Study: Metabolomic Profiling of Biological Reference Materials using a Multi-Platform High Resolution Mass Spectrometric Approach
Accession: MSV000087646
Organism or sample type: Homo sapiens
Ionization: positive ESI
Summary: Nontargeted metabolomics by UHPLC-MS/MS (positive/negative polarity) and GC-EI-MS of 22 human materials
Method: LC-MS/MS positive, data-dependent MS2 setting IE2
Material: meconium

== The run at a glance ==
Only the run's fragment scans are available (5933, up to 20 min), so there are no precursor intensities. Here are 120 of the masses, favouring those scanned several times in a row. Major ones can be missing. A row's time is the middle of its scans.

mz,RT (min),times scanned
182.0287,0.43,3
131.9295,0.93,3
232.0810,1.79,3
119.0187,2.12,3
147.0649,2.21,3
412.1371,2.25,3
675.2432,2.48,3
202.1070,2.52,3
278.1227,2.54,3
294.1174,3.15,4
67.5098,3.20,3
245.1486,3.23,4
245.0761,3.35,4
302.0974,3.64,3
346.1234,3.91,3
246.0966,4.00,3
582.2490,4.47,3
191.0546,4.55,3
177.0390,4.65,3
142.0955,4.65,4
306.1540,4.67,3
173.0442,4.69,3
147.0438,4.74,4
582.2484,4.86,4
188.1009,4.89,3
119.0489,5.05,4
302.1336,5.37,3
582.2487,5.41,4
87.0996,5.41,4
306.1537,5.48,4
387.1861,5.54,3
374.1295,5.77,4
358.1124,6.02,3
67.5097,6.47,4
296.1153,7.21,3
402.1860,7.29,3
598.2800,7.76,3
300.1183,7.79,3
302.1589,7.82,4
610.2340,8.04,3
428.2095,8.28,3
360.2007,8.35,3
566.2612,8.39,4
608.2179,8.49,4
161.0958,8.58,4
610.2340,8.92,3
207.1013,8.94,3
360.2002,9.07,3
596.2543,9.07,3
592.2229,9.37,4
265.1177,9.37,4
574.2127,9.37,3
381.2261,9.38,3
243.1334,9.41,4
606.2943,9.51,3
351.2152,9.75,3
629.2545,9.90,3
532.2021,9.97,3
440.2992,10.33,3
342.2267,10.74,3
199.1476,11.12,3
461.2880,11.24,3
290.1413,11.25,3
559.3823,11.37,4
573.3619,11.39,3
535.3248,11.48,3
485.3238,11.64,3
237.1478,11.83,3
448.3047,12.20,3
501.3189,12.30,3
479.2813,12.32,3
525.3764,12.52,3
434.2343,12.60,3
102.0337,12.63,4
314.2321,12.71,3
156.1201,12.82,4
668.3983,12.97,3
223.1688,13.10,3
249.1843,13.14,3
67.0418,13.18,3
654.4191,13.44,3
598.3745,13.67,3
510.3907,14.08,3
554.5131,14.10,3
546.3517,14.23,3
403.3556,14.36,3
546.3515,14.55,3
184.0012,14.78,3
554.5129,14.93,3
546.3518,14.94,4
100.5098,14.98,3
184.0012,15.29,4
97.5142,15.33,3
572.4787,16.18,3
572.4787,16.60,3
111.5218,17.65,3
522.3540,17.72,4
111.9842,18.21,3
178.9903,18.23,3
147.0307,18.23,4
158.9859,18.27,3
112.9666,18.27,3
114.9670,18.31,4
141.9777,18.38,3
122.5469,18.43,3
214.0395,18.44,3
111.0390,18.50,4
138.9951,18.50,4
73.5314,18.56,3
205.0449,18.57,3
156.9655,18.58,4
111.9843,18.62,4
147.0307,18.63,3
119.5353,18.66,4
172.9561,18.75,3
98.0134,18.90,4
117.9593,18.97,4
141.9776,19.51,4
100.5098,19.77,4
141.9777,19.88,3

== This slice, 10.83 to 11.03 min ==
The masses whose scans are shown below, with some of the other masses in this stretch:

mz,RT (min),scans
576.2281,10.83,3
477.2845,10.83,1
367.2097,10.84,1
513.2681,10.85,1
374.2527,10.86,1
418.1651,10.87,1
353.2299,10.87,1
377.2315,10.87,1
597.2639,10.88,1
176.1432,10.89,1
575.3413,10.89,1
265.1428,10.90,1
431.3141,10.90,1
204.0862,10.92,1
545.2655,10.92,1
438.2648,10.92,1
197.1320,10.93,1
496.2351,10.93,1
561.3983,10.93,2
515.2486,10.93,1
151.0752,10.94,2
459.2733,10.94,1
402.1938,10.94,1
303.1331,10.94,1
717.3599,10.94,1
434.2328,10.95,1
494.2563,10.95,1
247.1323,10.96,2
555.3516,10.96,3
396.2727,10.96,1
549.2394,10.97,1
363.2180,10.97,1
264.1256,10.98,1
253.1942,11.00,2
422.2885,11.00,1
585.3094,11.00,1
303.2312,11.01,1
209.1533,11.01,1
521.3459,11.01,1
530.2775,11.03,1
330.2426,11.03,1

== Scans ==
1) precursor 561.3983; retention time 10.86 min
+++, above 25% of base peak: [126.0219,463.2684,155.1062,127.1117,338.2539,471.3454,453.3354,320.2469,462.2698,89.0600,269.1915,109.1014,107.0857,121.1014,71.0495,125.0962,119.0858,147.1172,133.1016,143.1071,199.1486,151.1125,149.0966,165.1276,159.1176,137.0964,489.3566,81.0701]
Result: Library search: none. No confident formula. Fragments with one fitting formula: 165.1276 C11H17O+, 155.1062 C9H15O2+, 147.1172 C11H15+, 143.1071 C8H15O2+, 137.0964 C9H13O+, 133.1016 C10H13+, 127.1117 C8H15O+, 125.0962 C8H13O+, 121.1014 C9H13+, 119.0858 C9H11+, 109.1014 C8H13+, 107.0857 C8H11+, 89.0600 C4H9O2+, 81.0701 C6H9+, 71.0495 C4H7O+. Commonly read as 89.0600 (polyethylene glycol unit), though other structures fit.

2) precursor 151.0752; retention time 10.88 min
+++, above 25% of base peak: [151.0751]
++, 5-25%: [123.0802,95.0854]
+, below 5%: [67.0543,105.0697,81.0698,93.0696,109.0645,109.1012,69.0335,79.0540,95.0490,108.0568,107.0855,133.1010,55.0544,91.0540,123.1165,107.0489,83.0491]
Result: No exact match. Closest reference: 4-Methylcatechol, Cc1ccc(O)c(O)c1 ([M+H]+ 125.0597), shifted by +26.0157 (+C2H2). That gives C9H10O2 ([M+H]+). Likely change: C2H2 more (two carbons and a double bond). The formula is firmer than the structure.
Peak assignments: 151.0751: C9H11O2+ precursor | 123.0802: C8H11O+ | 109.0645: C7H9O+ | 107.0855: C8H11+ | 107.0489: C7H7O+ | 105.0697: C8H9+ | 95.0854: C7H11+ | 95.0490: C6H7O+ | 93.0696: C7H9+ | 83.0491: C5H7O+ | 81.0698: C6H9+ | 79.0540: C6H7+ | 69.0335: C4H5O+ | 67.0543: C5H7+ | 55.0544: C4H7+

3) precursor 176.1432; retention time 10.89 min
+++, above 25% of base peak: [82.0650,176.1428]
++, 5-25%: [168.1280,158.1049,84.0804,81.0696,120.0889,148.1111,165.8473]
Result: Composition C12H18N+; not identified further. Estimated probability 0.91.
Peak assignments: 176.1428: C12H18N+ precursor | 148.1111: C10H14N+ | 84.0804: C5H10N+ | 82.0650: C5H8N+ | 81.0696: C6H9+

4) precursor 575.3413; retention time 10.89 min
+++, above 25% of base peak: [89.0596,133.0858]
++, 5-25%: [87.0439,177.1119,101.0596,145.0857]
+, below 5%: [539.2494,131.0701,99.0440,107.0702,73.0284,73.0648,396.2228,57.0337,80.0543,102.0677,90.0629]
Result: Best ion formula, uncertain: C29H51O11+. This spectrum alone may not be enough to confirm it. Estimated probability 0.63.
Peak assignments: 177.1119: C8H17O4+ | 145.0857: C7H13O3+ | 133.0858: C6H13O3+ | 101.0596: C5H9O2+ | 89.0596: C4H9O2+ | 87.0439: C4H7O2+

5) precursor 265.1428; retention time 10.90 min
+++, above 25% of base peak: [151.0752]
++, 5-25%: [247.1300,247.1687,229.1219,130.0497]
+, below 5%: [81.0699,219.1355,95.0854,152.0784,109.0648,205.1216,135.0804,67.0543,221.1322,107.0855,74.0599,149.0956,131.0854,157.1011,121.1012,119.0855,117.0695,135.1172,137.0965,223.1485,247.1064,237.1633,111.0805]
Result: Likely formula C15H20O4 ([M+H]+, ion C15H21O4+). Estimated probability 0.84.
Structure candidates for C15H20O4 [M+H]+, most likely first: Gamma-CEHC, Cc1c(O)cc2c(c1C)OC(C)(CCC(=O)O)CC2: 0.43 | Cc1cc(O)c(C)c2c1OC(C)(CCC(=O)O)CC2: 0.13 | Cc1c(O)cc2c(c1C)OC(C)(C(C)C(=O)O)CC2: 0.07 | Cc1cc2c(c(C)c1O)CCC(C)(CCC(=O)O)O2: 0.04 | none of these: 0.33
Peak assignments: 229.1219: C15H17O2+ | 151.0752: C9H11O2+ | 81.0699: C6H9+

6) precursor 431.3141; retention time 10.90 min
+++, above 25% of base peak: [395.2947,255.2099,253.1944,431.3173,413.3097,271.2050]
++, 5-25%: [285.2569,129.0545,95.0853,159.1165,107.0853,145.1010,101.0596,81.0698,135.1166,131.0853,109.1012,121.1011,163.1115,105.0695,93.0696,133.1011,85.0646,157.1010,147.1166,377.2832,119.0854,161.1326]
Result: Composition C27H43O4+; not identified further. Estimated probability 0.99. Likely class: Steroids and steroid derivatives.
Peak assignments: 431.3173: C27H43O4+ precursor | 395.2947: C27H39O2+ | 377.2832: C27H37O+ | 285.2569: C21H33+ | 271.2050: C19H27O+ | 255.2099: C19H27+ | 253.1944: C19H25+ | 163.1115: C11H15O+ | 161.1326: C12H17+ | 159.1165: C12H15+ | 157.1010: C12H13+ | 147.1166: C11H15+ | 145.1010: C11H13+ | 135.1166: C10H15+ | 133.1011: C10H13+ | 131.0853: C10H11+ | 129.0545: C6H9O3+ | 121.1011: C9H13+ | 119.0854: C9H11+ | 109.1012: C8H13+ | 107.0853: C8H11+ | 105.0695: C8H9+ | 101.0596: C5H9O2+ | 95.0853: C7H11+ | 93.0696: C7H9+ | 85.0646: C5H9O+ | 81.0698: C6H9+

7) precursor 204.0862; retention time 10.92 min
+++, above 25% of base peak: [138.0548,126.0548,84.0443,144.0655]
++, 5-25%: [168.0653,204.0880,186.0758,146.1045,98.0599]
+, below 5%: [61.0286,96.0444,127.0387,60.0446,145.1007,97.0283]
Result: Composition C8H14NO5+; not identified further. Estimated probability 1.00. Likely class: Organooxygen compounds.
Peak assignments: 204.0880: C8H14NO5+ precursor | 186.0758: C8H12NO4+ | 168.0653: C8H10NO3+ | 144.0655: C6H10NO3+ | 138.0548: C7H8NO2+ | 126.0548: C6H8NO2+ | 98.0599: C5H8NO+ | 84.0443: C4H6NO+

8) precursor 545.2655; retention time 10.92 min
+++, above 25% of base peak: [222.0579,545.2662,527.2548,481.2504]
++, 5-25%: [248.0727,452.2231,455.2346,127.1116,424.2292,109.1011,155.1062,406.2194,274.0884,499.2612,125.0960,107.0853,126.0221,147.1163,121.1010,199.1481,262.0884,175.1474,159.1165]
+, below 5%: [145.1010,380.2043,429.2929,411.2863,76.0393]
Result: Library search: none. Candidate ion formulas, none certain: C29H41N2O6S+, score 0.21. Neutral losses: H2O to 527.2548, CH2O2 + H2O to 481.2504. Fragments with one fitting formula: 159.1165 C12H15+, 155.1062 C9H15O2+, 147.1163 C11H15+, 127.1116 C8H15O+, 125.0960 C8H13O+, 121.1010 C9H13+, 109.1011 C8H13+, 107.0853 C8H11+.

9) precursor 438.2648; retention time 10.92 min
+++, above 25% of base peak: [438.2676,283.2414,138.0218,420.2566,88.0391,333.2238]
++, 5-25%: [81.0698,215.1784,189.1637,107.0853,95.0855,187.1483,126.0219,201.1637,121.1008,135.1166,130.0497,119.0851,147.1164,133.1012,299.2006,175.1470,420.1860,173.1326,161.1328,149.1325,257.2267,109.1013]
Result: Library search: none. Candidate ion formulas, none certain: C24H40NO4S+, score 0.58. Assuming C24H40NO4S+: fragments: 420.2566 C24H38NO3S+, 333.2238 C21H33OS+, 299.2006 C20H27O2+, 283.2414 C21H31+, 257.2267 C19H29+, 215.1784 C16H23+, 201.1637 C15H21+, 189.1637 C14H21+, 187.1483 C14H19+, 175.1470 C13H19+, 173.1326 C13H17+, 161.1328 C12H17+, 149.1325 C11H17+, 147.1164 C11H15+, 138.0218 C3H8NO3S+, 135.1166 C10H15+, 133.1012 C10H13+, 130.0497 C5H8NO3+, 126.0219 C2H8NO3S+, 121.1008 C9H13+, 119.0851 C9H11+, 109.1013 C8H13+, 107.0853 C8H11+, 95.0855 C7H11+, 88.0391 C3H6NO2+, 81.0698 C6H9+.

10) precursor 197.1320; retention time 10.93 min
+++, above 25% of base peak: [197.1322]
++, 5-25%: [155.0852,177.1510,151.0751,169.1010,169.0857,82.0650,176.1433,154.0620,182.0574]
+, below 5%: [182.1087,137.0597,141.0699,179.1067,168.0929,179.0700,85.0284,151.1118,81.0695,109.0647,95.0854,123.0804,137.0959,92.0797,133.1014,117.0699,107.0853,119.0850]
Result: Best ion formula, uncertain: C15H17+.

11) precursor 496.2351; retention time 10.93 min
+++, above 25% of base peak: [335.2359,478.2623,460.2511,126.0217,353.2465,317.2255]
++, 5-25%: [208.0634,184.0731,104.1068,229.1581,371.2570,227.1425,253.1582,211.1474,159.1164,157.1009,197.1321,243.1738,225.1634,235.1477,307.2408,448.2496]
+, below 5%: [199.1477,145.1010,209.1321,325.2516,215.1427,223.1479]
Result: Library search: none. No confident formula. Fragments with one fitting formula: 159.1164 C12H15+, 157.1009 C12H13+, 104.1068 C5H14NO+.

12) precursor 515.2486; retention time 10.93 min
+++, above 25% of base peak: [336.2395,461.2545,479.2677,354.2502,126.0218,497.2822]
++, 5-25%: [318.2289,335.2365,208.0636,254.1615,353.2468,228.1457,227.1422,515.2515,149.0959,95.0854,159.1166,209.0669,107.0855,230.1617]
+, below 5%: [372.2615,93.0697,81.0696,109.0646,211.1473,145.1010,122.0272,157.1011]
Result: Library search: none. No confident formula. Fragments with one fitting formula: 159.1166 C12H15+, 149.0959 C10H13O+, 107.0855 C8H11+, 95.0854 C7H11+.

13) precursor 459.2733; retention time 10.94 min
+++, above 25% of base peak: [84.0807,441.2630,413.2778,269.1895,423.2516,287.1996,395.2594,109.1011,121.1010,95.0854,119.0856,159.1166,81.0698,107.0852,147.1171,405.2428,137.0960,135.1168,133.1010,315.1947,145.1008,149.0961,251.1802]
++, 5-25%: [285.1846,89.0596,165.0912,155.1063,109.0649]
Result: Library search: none. No confident formula. Neutral losses: H2O to 441.2630, 2 H2O to 423.2516, 3 H2O to 405.2428. Fragments with one fitting formula: 165.0912 C10H13O2+, 159.1166 C12H15+, 155.1063 C9H15O2+, 149.0961 C10H13O+, 147.1171 C11H15+, 145.1008 C11H13+, 137.0960 C9H13O+, 135.1168 C10H15+, 133.1010 C10H13+, 121.1010 C9H13+, 119.0856 C9H11+, 109.1011 C8H13+, 109.0649 C7H9O+, 107.0852 C8H11+, 95.0854 C7H11+, 89.0596 C4H9O2+, 84.0807 C5H10N+, 81.0698 C6H9+. Commonly read as 89.0596 (polyethylene glycol unit), 84.0807 (lysine or pipecolate immonium), though other structures fit.

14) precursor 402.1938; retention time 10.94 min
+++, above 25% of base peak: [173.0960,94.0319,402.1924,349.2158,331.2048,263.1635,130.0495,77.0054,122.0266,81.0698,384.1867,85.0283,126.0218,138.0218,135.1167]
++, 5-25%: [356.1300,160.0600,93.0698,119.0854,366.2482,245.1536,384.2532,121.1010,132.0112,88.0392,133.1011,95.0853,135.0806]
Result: Best ion formula, uncertain: C19H32NO6S+. Estimated probability 0.53.
Peak assignments: 402.1924: C19H32NO6S+ precursor | 263.1635: C16H23O3+ | 245.1536: C16H21O2+ | 173.0960: C12H13O+ | 160.0600: C6H10NO4+ | 138.0218: C3H8NO3S+ | 135.1167: C10H15+ | 135.0806: C9H11O+ | 133.1011: C10H13+ | 132.0112: C4H6NO2S+ | 130.0495: C5H8NO3+ | 126.0218: C2H8NO3S+ | 122.0266: C3H8NO2S+ | 121.1010: C9H13+ | 119.0854: C9H11+ | 95.0853: C7H11+ | 94.0319: C2H8NOS+ | 93.0698: C7H9+ | 88.0392: C3H6NO2+ | 85.0283: C4H5O2+ | 81.0698: C6H9+ | 77.0054: C2H5OS+

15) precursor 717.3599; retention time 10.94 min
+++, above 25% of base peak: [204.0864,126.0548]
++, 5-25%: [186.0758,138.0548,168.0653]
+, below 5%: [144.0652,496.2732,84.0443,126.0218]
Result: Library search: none. No confident formula. Fragments with one fitting formula: 168.0653 C8H10NO3+, 138.0548 C7H8NO2+, 126.0548 C6H8NO2+.

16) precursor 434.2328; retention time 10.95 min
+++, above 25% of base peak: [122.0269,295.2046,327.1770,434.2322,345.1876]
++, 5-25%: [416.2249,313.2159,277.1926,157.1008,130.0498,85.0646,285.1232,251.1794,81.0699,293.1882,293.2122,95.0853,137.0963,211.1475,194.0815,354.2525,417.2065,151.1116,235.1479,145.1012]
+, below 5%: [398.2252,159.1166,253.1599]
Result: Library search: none. Candidate ion formulas, none certain: C22H37NNaO4S+, score 0.10. Fragments with one fitting formula: 157.1008 C12H13+, 151.1116 C10H15O+, 145.1012 C11H13+, 137.0963 C9H13O+, 130.0498 C5H8NO3+, 95.0853 C7H11+, 85.0646 C5H9O+, 81.0699 C6H9+.

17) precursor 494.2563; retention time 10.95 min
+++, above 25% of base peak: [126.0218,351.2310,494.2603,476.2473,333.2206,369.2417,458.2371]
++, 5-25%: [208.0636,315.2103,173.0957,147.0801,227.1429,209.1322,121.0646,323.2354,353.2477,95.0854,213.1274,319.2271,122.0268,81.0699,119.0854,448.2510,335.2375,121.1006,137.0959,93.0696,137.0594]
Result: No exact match. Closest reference: taurohyocholic acid, CC(CCC(=O)NCCS(=O)(=O)O)C1CCC2C3C(O)C(O)C4CC(O)CCC4(C)C3CCC12C ([M+H-2H2O]+ 480.2778), shifted by +13.9793 (+O -H2). Ion formula C26H40NO6S+. The link is tentative.
Peak assignments: 494.2603: C26H40NO6S+ precursor | 476.2473: C26H38NO5S+ | 369.2417: C24H33O3+ | 351.2310: C24H31O2+ | 333.2206: C24H29O+ | 323.2354: C23H31O+ | 227.1429: C16H19O+ | 213.1274: C15H17O+ | 209.1322: C16H17+ | 208.0636: C7H14NO4S+ | 173.0957: C12H13O+ | 147.0801: C10H11O+ | 137.0594: C8H9O2+ | 126.0218: C2H8NO3S+ | 121.1006: C9H13+ | 121.0646: C8H9O+ | 119.0854: C9H11+ | 95.0854: C7H11+ | 93.0696: C7H9+ | 81.0699: C6H9+

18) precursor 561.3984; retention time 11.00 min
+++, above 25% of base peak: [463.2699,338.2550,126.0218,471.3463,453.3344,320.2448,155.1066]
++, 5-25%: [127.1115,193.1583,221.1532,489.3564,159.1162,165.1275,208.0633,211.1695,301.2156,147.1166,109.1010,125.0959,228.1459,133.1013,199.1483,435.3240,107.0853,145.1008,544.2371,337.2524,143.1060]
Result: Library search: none. No confident formula. Fragments with one fitting formula: 165.1275 C11H17O+, 159.1162 C12H15+, 155.1066 C9H15O2+, 147.1166 C11H15+, 145.1008 C11H13+, 133.1013 C10H13+, 127.1115 C8H15O+, 125.0959 C8H13O+, 109.1010 C8H13+, 107.0853 C8H11+.

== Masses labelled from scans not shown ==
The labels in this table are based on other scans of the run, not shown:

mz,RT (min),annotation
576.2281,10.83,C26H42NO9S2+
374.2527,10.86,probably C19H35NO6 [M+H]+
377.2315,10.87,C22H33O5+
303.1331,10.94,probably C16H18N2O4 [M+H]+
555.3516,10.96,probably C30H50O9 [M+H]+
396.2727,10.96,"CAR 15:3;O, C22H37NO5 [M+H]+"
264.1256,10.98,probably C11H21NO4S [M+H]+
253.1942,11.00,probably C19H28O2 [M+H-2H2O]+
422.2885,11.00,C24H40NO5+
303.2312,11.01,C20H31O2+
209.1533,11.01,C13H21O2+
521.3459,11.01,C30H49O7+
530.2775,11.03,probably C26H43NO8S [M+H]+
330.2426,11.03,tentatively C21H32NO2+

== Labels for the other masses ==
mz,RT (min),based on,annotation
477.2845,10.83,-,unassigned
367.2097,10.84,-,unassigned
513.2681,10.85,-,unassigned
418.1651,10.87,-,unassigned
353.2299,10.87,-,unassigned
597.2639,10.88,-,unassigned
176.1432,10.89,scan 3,C12H18N+
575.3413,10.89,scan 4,tentatively C29H51O11+
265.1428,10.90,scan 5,probably C15H20O4 [M+H]+
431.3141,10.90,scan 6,C27H43O4+
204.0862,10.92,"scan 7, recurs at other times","C8H14NO5+ (perhaps background, or a peak's tail)"
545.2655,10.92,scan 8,unassigned
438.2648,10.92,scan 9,unassigned
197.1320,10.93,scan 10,tentatively C15H17+
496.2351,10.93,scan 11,unassigned
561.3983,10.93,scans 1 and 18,unassigned
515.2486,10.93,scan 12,unassigned
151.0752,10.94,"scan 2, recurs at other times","probably C9H10O2 [M+H]+ (perhaps background, or a peak's tail)"
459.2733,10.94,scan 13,unassigned
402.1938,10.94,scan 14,tentatively C19H32NO6S+
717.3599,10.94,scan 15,unassigned
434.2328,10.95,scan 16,unassigned
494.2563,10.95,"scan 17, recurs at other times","C26H40NO6S+ (perhaps background, or a peak's tail)"
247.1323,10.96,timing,probably [M+H-H2O]+ of the molecule that gives 265.1428 (C15H20O4)
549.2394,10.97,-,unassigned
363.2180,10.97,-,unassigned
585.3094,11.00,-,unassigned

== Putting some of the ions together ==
- At 10.90 min, 2 masses probably come from one molecule, C15H20O4: 265.1428 [M+H]+ and 247.1323 [M+H-H2O]+.